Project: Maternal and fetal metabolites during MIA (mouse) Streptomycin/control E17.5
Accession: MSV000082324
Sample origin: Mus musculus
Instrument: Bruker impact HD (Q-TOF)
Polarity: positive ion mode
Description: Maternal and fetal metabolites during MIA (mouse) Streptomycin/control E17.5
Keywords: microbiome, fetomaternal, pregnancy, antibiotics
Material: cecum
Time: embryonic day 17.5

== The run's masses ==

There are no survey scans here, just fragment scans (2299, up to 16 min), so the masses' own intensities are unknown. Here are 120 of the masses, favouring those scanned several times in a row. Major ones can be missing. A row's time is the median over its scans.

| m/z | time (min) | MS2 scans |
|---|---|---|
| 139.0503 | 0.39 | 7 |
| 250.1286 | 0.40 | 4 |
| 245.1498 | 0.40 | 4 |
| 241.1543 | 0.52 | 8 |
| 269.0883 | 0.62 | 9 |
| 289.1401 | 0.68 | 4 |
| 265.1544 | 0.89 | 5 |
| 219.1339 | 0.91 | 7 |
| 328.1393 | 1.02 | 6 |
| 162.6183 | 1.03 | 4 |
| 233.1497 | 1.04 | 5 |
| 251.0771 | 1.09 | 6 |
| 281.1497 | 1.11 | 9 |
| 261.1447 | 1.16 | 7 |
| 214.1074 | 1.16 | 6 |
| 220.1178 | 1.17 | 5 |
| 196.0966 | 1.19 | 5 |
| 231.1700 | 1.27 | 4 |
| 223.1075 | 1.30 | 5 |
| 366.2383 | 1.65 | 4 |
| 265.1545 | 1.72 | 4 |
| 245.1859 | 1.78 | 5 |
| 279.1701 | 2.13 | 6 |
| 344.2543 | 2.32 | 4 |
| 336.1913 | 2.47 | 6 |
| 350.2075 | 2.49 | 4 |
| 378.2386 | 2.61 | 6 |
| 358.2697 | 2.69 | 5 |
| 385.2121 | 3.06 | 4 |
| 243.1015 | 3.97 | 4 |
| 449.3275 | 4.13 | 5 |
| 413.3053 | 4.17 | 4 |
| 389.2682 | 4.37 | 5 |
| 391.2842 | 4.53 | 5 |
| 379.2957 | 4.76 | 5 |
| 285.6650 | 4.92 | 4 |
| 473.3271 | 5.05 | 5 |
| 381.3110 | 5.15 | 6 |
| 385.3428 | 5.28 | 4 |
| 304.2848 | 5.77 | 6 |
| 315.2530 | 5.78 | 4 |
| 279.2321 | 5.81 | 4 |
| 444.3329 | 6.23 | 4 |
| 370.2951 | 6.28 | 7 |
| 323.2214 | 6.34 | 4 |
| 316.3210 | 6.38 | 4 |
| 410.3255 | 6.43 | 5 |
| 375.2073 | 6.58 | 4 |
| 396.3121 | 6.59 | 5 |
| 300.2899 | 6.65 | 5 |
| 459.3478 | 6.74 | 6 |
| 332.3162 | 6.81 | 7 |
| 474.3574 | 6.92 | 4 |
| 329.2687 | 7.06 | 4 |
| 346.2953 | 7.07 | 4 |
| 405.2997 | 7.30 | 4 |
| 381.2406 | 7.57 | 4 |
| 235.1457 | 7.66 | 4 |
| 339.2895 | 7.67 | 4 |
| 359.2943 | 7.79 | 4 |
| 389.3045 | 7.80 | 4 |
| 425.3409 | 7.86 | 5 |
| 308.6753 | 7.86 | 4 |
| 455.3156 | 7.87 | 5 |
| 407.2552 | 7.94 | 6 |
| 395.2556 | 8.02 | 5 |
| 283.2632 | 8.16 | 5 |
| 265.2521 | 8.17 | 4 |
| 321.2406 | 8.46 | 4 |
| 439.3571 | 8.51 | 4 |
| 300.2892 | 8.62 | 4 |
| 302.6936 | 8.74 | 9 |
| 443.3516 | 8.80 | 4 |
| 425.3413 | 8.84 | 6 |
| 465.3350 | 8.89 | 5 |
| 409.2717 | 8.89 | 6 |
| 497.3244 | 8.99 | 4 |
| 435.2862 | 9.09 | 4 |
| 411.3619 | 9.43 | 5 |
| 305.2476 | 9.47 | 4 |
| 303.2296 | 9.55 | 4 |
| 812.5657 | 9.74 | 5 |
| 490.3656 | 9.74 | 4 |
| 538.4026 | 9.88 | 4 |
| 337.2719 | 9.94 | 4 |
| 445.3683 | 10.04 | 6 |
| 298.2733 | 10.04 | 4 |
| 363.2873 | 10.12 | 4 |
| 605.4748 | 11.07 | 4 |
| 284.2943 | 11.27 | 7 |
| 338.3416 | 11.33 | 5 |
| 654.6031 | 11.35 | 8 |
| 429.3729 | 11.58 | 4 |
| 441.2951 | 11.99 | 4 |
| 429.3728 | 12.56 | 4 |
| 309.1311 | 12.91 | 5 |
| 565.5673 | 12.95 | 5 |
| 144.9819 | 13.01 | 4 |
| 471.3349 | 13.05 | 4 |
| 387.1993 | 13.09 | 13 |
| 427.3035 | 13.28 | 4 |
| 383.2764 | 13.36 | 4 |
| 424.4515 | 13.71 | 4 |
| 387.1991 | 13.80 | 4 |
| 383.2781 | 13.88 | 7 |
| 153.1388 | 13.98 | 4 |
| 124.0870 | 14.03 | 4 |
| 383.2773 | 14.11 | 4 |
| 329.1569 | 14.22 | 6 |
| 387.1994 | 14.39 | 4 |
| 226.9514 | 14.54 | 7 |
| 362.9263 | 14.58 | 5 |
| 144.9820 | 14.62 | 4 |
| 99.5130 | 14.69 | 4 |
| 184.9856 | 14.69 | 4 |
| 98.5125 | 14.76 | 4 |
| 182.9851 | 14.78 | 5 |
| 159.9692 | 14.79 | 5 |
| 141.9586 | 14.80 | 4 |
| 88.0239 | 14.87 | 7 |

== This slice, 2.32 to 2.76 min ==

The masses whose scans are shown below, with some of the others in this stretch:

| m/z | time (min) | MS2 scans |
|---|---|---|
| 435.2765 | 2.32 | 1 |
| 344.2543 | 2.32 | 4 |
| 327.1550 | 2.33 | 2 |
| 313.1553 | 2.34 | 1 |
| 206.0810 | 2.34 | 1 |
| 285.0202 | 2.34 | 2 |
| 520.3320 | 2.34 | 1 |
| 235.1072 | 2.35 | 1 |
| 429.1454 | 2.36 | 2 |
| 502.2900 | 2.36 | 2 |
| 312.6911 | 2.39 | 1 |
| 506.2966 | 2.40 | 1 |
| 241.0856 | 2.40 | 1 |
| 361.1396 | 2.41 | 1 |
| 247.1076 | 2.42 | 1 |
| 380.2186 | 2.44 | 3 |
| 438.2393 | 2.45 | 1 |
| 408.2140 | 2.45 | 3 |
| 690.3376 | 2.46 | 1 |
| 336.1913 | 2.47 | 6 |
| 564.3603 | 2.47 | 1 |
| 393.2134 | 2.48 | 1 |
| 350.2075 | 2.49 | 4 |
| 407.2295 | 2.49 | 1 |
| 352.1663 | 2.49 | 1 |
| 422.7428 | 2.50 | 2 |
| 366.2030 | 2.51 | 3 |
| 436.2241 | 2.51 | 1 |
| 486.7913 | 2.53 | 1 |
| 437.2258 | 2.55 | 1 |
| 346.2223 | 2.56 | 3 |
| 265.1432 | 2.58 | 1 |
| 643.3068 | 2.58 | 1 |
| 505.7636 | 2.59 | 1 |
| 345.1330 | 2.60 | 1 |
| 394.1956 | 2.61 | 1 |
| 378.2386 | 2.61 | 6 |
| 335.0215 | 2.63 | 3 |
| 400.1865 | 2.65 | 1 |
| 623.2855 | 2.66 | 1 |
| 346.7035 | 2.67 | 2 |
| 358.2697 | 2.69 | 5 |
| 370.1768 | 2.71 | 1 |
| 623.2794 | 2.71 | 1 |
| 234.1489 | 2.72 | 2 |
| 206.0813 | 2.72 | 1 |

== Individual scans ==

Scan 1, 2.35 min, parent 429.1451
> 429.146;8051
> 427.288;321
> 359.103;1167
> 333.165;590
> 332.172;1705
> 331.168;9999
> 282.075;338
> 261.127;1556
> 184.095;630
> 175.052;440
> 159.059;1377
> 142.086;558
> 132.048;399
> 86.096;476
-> Assigned ions: 359.103 C11H24N2O7PS+, 331.168 C15H27N2O4S+, 184.095 C9H14NO3+, 159.059 C6H11N2OS+. C15H30N2O8PS+; most likely C15H29N2O8PS as [M+H]+. No structure assigned. (p = 0.95). Class: Carboxylic acids and derivatives.
Possible structures for C15H29N2O8PS [M+H]+ (probability): butanoyl-4'-phosphopantetheine, CCCC(=O)SCCNC(=O)CCNC(=O)C(O)C(C)(C)COP(=O)(O)O: 11%; something else: 89%

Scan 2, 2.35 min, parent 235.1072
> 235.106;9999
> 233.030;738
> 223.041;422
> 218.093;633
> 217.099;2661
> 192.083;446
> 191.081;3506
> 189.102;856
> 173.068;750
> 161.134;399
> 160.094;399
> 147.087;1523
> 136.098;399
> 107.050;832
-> Precursor loses CH2O2 to 189.102. Fragments: 191.081 C10H11N2O2+, 189.102 C11H13N2O+, 107.050 C7H7O+. Best ion formula, uncertain: C12H15N2O3+.

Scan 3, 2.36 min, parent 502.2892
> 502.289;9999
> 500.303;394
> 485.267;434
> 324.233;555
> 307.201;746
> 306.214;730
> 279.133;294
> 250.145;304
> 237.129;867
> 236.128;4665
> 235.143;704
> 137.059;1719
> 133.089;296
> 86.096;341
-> Fragments: 236.128 C13H18NO3+, 137.059 C8H9O2+. Best ion formula, uncertain: C27H40N3O6+. (p = 0.60).
Possible structures for C27H39N3O6 [M+H]+ (probability): COc1cc(CCC(=O)NCCCN(CCCCN)C(=O)CCc2ccc(O)c(OC)c2)ccc1O (in silico): 9%; COc1cc(CCC(=O)NCCCCNCCCNC(=O)CCc2ccc(O)c(OC)c2)ccc1O (in silico): 4%; something else: 87%

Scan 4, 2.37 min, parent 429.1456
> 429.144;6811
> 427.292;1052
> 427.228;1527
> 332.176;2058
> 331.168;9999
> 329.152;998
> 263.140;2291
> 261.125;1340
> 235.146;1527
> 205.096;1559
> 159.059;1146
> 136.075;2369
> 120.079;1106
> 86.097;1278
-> Precursor loses H3PO4 to 331.168. C15H30N2O8PS+; most likely C15H29N2O8PS as [M+H]+. No structure assigned. (p = 0.90). Class: Carboxylic acids and derivatives. A better scan would help confirm this.
Possible structures for C15H29N2O8PS [M+H]+ (probability): butanoyl-4'-phosphopantetheine, CCCC(=O)SCCNC(=O)CCNC(=O)C(O)C(C)(C)COP(=O)(O)O: 10%; something else: 90%

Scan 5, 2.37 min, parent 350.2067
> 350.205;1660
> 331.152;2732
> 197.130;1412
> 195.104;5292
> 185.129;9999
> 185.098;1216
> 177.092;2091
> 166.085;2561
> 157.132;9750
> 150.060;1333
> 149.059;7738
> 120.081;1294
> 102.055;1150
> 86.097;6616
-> C18H28N3O4+; most likely C18H27N3O4 as [M+H]+. No structure assigned. (p = 0.89)

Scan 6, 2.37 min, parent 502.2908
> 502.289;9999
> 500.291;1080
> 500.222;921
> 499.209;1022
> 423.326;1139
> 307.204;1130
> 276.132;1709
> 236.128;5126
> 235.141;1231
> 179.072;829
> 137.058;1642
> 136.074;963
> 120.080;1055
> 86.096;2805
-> Best ion formula, uncertain: C22H40N5O8+. The call may need more than this one scan. (p = 0.55)

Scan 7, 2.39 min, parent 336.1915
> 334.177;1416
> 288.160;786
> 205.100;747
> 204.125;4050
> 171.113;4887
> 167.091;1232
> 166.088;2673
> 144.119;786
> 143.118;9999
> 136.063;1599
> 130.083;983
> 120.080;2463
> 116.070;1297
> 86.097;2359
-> Assigned ions: 171.113 C8H15N2O2+, 143.118 C7H15N2O+, 120.080 C8H10N+. Best ion formula, uncertain: C17H26N3O4+. (p = 0.60).
Possible structures for C17H25N3O4 [M+H]+ (probability): Gly-Leu-Phe, CC(C)CC(NC(=O)CN)C(=O)NC(Cc1ccccc1)C(=O)O: 38%; Leu-Gly-Phe, CC(C)CC(N)C(=O)NCC(=O)NC(Cc1ccccc1)C(=O)O: 6%; Gly-Ile-Phe, CCC(C)C(NC(=O)CN)C(=O)NC(Cc1ccccc1)C(=O)O: 3%; something else: 53%

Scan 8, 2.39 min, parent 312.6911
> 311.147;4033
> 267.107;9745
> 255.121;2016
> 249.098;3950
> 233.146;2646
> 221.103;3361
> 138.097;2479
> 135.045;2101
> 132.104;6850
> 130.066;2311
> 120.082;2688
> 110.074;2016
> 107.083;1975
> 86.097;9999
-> Low-mass fragments fit 86.097 C5H12N+. No formula scored well. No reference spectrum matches.

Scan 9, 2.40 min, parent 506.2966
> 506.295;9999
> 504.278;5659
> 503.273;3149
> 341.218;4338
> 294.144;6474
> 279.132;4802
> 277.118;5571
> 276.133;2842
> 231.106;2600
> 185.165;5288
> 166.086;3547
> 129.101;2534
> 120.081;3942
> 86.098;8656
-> Low-mass fragments fit 120.081 C8H10N+. No formula scored well. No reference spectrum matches.

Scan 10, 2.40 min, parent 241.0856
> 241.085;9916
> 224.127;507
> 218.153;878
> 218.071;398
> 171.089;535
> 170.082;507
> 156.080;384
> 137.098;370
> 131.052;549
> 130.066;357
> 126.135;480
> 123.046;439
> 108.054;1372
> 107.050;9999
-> Best ion formula, uncertain: C15H13O3+. May be an in-source fragment. (p = 0.76)

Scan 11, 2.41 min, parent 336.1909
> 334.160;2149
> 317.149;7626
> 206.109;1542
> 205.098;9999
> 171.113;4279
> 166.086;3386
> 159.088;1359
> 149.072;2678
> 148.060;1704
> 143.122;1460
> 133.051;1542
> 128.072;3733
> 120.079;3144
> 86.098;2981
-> C17H26N3O4+; most likely C17H25N3O4 as [M+H]+. No structure assigned. A better scan would help confirm this. (p = 0.80).
Possible structures for C17H25N3O4 [M+H]+ (probability): Phe-Gly-Leu, CC(C)CC(NC(=O)CNC(=O)C(N)Cc1ccccc1)C(=O)O: 21%; Gly-Phe-Leu, CC(C)CC(NC(=O)C(Cc1ccccc1)NC(=O)CN)C(=O)O: 10%; Gly-Phe-Ile, CCC(C)C(NC(=O)C(Cc1ccccc1)NC(=O)CN)C(=O)O: 4%; Phe-Gly-Ile, CCC(C)C(NC(=O)CNC(=O)C(N)Cc1ccccc1)C(=O)O: 3%; something else: 62%

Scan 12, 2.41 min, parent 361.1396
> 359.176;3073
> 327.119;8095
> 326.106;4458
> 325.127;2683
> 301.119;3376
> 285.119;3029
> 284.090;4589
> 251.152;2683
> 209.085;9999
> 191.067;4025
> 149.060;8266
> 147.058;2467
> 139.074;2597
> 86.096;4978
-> Precursor loses C2H4O2 to 301.119. Low-mass fragments fit 86.096 C5H12N+. No formula scored well. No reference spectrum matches.

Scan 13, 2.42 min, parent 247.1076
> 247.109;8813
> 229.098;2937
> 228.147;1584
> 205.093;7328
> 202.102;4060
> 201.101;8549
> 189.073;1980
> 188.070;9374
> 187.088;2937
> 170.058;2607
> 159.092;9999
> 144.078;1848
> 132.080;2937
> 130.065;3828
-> Marker ions: 159.092 tryptophan immonium. [M+H]+ of C13H14N2O3. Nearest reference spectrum N-Acetyltryptophan, CC(O)=NC(Cc1c[nH]c2ccccc12)C(=O)O; the fit is partial, so an isomer is as likely. Class: Organic acids and derivatives / Carboxylic acids and derivatives.

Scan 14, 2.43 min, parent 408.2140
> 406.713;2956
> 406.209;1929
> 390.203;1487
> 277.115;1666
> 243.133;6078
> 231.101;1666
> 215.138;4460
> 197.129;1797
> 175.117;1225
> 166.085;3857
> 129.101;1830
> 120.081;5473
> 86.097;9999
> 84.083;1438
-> Precursor loses H2O to 390.203. C20H30N3O6+; most likely C20H29N3O6 as [M+H]+. No structure assigned. (p = 0.84).
Possible structures for C20H29N3O6 [M+H]+ (probability): Glu-Ile-Phe, CCC(C)C(NC(=O)C(N)CCC(=O)O)C(=O)NC(Cc1ccccc1)C(=O)O: 20%; Leu-Glu-Phe, CC(C)CC(N)C(=O)NC(CCC(=O)O)C(=O)NC(Cc1ccccc1)C(=O)O: 7%; Glu-Leu-Phe, CC(C)CC(NC(=O)C(N)CCC(=O)O)C(=O)NC(Cc1ccccc1)C(=O)O: 6%; Ile-Glu-Phe, CCC(C)C(N)C(=O)NC(CCC(=O)O)C(=O)NC(Cc1ccccc1)C(=O)O: 4%; something else: 63%

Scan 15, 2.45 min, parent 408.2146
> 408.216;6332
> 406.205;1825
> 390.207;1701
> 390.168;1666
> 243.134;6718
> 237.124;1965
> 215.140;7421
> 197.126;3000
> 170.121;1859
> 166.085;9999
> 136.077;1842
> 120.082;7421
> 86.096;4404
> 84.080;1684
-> C20H30N3O6+; most likely C20H29N3O6 as [M+H]+. No structure assigned. (p = 0.88).
Possible structures for C20H29N3O6 [M+H]+ (probability): Glu-Ile-Phe, CCC(C)C(NC(=O)C(N)CCC(=O)O)C(=O)NC(Cc1ccccc1)C(=O)O: 20%; Glu-Leu-Phe, CC(C)CC(NC(=O)C(N)CCC(=O)O)C(=O)NC(Cc1ccccc1)C(=O)O: 7%; Leu-Glu-Phe, CC(C)CC(N)C(=O)NC(CCC(=O)O)C(=O)NC(Cc1ccccc1)C(=O)O: 3%; something else: 70%

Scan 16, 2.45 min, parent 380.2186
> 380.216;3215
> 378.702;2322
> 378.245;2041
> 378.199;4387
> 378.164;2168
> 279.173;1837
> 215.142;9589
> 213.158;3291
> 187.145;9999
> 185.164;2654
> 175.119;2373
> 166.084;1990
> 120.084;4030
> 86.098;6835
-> Best ion formula, uncertain: C19H30N3O5+. A better scan would help confirm this. (p = 0.79)

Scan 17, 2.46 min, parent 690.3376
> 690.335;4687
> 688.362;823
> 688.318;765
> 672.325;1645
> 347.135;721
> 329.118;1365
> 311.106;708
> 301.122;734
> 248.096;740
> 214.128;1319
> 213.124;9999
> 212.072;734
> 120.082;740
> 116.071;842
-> C39H46F2N3O6+ fits the precursor's mass; [M+H]+ of C39H45F2N3O6. Structure not assigned.

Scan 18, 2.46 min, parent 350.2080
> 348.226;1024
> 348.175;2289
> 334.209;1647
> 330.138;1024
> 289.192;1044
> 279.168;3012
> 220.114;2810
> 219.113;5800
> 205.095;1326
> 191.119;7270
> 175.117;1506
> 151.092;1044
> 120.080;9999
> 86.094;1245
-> C18H28N3O4+; most likely C18H27N3O4 as [M+H]+. No structure assigned. (p = 0.84).
Possible structures for C18H27N3O4 [M+H]+ (probability): Ala-Phe-Leu, CC(C)CC(NC(=O)C(Cc1ccccc1)NC(=O)C(C)N)C(=O)O: 20%; Phe-Ala-Leu, CC(C)CC(NC(=O)C(C)NC(=O)C(N)Cc1ccccc1)C(=O)O: 13%; something else: 67%

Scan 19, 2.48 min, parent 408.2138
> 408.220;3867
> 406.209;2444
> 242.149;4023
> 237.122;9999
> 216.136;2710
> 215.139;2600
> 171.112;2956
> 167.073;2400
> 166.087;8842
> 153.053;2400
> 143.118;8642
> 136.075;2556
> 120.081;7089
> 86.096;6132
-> Fragments: 237.122 C12H17N2O3+, 166.087 C9H12NO2+, 143.118 C7H15N2O+, 120.081 C8H10N+. Best ion formula, uncertain: C20H30N3O6+. (p = 0.55).
Possible structures for C20H29N3O6 [M+H]+ (probability): Glu-Ile-Phe, CCC(C)C(NC(=O)C(N)CCC(=O)O)C(=O)NC(Cc1ccccc1)C(=O)O: 9%; CCC(C)C(NC(=O)CNC(=O)C(C)O)C(=O)NC(Cc1ccccc1)C(=O)O (in silico): 3%; Leu-Glu-Phe, CC(C)CC(N)C(=O)NC(CCC(=O)O)C(=O)NC(Cc1ccccc1)C(=O)O: 3%; something else: 85%

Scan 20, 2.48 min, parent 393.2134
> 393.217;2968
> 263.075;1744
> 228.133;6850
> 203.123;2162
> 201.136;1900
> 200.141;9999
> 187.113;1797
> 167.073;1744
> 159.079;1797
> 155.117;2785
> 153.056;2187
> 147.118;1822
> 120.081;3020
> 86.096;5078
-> Low-mass fragments fit 147.118 C11H15+, 120.081 C8H10N+, 86.096 C5H12N+. No formula scored well. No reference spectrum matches.

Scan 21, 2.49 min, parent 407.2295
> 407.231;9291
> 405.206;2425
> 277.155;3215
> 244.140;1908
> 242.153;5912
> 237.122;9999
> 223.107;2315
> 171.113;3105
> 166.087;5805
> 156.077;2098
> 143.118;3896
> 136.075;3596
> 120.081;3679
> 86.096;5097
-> Best ion formula, uncertain: C20H31N4O5+. (p = 0.63).
Possible structures for C20H30N4O5 [M+H]+ (probability): CC(NC(=O)C(C)NC(=O)C(N)C(C)C)C(=O)NC(Cc1ccccc1)C(=O)O: 15%; CC(N)C(=O)NC(C(=O)NC(C)C(=O)NC(Cc1ccccc1)C(=O)O)C(C)C: 7%; something else: 78%

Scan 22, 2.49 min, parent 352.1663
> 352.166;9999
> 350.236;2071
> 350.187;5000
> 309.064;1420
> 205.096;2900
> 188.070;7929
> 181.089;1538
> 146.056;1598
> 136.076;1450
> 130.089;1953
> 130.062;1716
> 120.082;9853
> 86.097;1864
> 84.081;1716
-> Fragments: 188.070 C11H10NO2+, 120.082 C8H10N+. [M+H]+ of C20H21N3O3; a weak lead is H-phe-trp-oh, NC(Cc1ccccc1)C(=O)NC(Cc1c[nH]c2ccccc12)C(=O)O or something close to it. (p = 0.58). Class: Carboxylic acids and derivatives.
Possible structures for C20H21N3O3 [M+H]+ (probability): H-phe-trp-oh, NC(Cc1ccccc1)C(=O)NC(Cc1c[nH]c2ccccc12)C(=O)O: 31%; something else: 69%

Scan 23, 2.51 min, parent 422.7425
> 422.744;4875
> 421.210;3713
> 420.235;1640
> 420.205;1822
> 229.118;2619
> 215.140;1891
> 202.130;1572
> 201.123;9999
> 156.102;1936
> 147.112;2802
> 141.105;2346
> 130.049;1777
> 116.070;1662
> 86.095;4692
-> Low-mass fragments fit 147.112 C6H15N2O2+, 116.070 C5H10NO2+. No formula scored well. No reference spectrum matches.

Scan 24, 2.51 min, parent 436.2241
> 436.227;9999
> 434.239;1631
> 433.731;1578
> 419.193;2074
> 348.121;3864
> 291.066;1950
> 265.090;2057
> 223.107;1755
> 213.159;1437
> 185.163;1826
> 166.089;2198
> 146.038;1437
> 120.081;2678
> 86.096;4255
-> Low-mass fragments fit 120.081 C8H10N+, 86.096 C5H12N+. No formula scored well. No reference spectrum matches.

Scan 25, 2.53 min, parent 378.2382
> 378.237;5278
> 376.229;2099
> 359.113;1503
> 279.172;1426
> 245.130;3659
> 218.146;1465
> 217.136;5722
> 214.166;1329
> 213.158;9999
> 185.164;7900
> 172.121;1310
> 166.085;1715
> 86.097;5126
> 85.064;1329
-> C20H32N3O4+; most likely C20H31N3O4 as [M+H]+. No structure assigned. A better scan would help confirm this. (p = 0.92).
Possible structures for C20H31N3O4 [M+H]+ (probability): Leu-Val-Phe, CC(C)CC(N)C(=O)NC(C(=O)NC(Cc1ccccc1)C(=O)O)C(C)C: 14%; Ile-Val-Phe, CCC(C)C(N)C(=O)NC(C(=O)NC(Cc1ccccc1)C(=O)O)C(C)C: 7%; Val-Ile-Phe, CCC(C)C(NC(=O)C(N)C(C)C)C(=O)NC(Cc1ccccc1)C(=O)O: 4%; Val-Leu-Phe, CC(C)CC(NC(=O)C(N)C(C)C)C(=O)NC(Cc1ccccc1)C(=O)O: 3%; something else: 72%

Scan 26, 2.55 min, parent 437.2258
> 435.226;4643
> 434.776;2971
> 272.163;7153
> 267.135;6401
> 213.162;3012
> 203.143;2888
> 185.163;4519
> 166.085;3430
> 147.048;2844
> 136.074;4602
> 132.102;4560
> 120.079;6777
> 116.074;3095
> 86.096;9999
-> Low-mass fragments fit 86.096 C5H12N+. No formula scored well. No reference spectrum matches.

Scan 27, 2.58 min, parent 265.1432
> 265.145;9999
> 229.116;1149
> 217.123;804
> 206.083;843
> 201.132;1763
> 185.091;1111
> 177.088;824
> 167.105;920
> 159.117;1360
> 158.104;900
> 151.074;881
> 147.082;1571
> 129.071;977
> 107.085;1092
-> Fragments: 167.105 C10H15O2+, 159.117 C12H15+, 129.071 C10H9+, 107.085 C8H11+. C15H21O4+; most likely C15H20O4 as [M+H]+. No structure assigned.

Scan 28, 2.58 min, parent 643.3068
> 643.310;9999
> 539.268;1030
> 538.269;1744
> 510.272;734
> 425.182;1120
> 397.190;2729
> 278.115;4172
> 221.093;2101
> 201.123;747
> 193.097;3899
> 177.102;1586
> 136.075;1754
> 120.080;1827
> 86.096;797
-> Peaks explained: 397.190 C21H25N4O4+, 221.093 C11H13N2O3+, 193.097 C10H13N2O2+. C31H43N6O9+; most likely C31H42N6O9 as [M+H]+. No structure assigned. (p = 0.80).
Possible structures for C31H42N6O9 [M+H]+ (probability): CCC(C)C(N)C(=O)NC(Cc1ccccc1)C(=O)NCC(=O)NCC(=O)NC(Cc1ccc(O)cc1)C(=O)NC(CO)C(=O)O (in silico): 8%; CC(N)C(=O)NC(Cc1ccccc1)C(=O)NC(Cc1ccc(O)cc1)C(=O)NCC(=O)NC(C(=O)NC(CO)C(=O)O)C(C)C: 5%; something else: 87%

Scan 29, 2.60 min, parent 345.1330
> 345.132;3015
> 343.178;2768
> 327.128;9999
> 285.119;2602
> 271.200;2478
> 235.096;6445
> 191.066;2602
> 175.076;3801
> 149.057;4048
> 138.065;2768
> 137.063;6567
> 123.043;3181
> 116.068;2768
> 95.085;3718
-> C19H21O6+; most likely C19H20O6 as [M+H]+. No structure assigned.

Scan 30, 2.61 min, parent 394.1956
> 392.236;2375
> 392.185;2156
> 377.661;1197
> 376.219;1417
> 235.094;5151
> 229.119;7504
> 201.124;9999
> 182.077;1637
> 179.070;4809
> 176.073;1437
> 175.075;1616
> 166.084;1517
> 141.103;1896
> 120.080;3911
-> Low-mass fragments fit 141.103 C7H13N2O+. No formula scored well. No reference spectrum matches.

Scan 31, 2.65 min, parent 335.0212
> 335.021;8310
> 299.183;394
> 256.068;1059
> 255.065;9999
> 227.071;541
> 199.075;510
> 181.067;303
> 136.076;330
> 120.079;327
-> Precursor loses SO3 to 255.065. C15H11O7S+; most likely C15H10O7S as [M+H]+. No structure assigned. (p = 0.92). Class: Isoflavonoids. A better scan would help confirm this.
Possible structures for C15H10O7S [M+H]+ (probability): [3-(4-hydroxyphenyl)-4-oxochromen-7-yl] hydrogen sulfate, O=c1c(-c2ccc(O)cc2)coc2cc(OS(=O)(=O)O)ccc12: 17%; Daidzein 4'-sulfate, O=c1c(-c2ccc(OS(=O)(=O)O)cc2)coc2cc(O)ccc12: 11%; something else: 72%

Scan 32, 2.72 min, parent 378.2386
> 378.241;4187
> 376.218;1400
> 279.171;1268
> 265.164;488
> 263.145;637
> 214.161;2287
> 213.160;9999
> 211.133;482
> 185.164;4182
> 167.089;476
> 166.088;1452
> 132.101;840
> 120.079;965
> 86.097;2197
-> Assigned ions: 213.160 C11H21N2O2+, 185.164 C10H21N2O+. C20H32N3O4+; most likely C20H31N3O4 as [M+H]+. No structure assigned. (p = 0.92). Class: Polypeptides.
Possible structures for C20H31N3O4 [M+H]+ (probability): Leu-Val-Phe, CC(C)CC(N)C(=O)NC(C(=O)NC(Cc1ccccc1)C(=O)O)C(C)C: 15%; Ile-Val-Phe, CCC(C)C(N)C(=O)NC(C(=O)NC(Cc1ccccc1)C(=O)O)C(C)C: 8%; Val-Ile-Phe, CCC(C)C(NC(=O)C(N)C(C)C)C(=O)NC(Cc1ccccc1)C(=O)O: 5%; Val-Leu-Phe, CC(C)CC(NC(=O)C(N)C(C)C)C(=O)NC(Cc1ccccc1)C(=O)O: 4%; something else: 68%

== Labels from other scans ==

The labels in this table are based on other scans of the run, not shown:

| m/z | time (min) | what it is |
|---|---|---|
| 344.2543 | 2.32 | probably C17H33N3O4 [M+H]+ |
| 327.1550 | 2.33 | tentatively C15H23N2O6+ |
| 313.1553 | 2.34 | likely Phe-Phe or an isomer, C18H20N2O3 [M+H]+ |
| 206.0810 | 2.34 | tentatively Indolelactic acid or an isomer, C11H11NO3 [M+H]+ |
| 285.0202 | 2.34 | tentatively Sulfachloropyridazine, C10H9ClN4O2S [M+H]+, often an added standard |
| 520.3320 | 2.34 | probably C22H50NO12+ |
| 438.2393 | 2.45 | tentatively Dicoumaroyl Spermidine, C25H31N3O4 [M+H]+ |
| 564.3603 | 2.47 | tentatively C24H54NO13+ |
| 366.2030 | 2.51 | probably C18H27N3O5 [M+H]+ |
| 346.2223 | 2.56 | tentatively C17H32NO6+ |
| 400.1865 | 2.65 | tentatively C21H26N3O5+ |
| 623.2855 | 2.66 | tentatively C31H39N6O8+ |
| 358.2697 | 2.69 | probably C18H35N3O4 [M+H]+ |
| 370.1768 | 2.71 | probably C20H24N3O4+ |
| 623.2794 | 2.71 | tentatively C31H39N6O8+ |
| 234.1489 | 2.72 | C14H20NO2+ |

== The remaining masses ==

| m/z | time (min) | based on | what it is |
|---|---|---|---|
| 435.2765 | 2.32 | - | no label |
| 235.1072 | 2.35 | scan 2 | tentatively C12H15N2O3+ |
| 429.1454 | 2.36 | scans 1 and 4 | probably C15H29N2O8PS [M+H]+ |
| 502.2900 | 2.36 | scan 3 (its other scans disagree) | tentatively C27H40N3O6+ |
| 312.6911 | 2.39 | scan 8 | no label |
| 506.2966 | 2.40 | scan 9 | no label |
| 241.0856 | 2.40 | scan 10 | tentatively C15H13O3+ |
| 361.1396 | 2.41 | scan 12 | no label |
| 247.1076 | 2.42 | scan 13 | tentatively N-Acetyltryptophan or an isomer, C13H14N2O3 [M+H]+ |
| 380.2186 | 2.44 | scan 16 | tentatively C19H30N3O5+ |
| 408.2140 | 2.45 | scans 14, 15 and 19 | probably C20H29N3O6 [M+H]+ |
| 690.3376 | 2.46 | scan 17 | probably C39H45F2N3O6 [M+H]+ |
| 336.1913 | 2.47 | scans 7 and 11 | probably C17H25N3O4 [M+H]+ |
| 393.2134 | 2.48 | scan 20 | no label |
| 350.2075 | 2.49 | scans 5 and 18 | probably C18H27N3O4 [M+H]+ |
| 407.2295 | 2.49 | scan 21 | tentatively C20H31N4O5+ |
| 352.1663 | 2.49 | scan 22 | tentatively H-phe-trp-oh or an isomer, C20H21N3O3 [M+H]+ |
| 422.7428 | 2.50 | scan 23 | no label |
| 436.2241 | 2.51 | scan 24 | no label |
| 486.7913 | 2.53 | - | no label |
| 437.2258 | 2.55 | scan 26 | no label |
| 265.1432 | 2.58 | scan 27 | probably C15H20O4 [M+H]+ |
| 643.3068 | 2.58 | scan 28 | probably C31H42N6O9 [M+H]+ |
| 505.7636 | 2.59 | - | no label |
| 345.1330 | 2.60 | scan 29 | probably C19H20O6 [M+H]+ |
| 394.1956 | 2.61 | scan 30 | no label |
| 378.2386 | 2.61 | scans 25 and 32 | probably C20H31N3O4 [M+H]+ |
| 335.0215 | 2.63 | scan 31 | probably C15H10O7S [M+H]+ |
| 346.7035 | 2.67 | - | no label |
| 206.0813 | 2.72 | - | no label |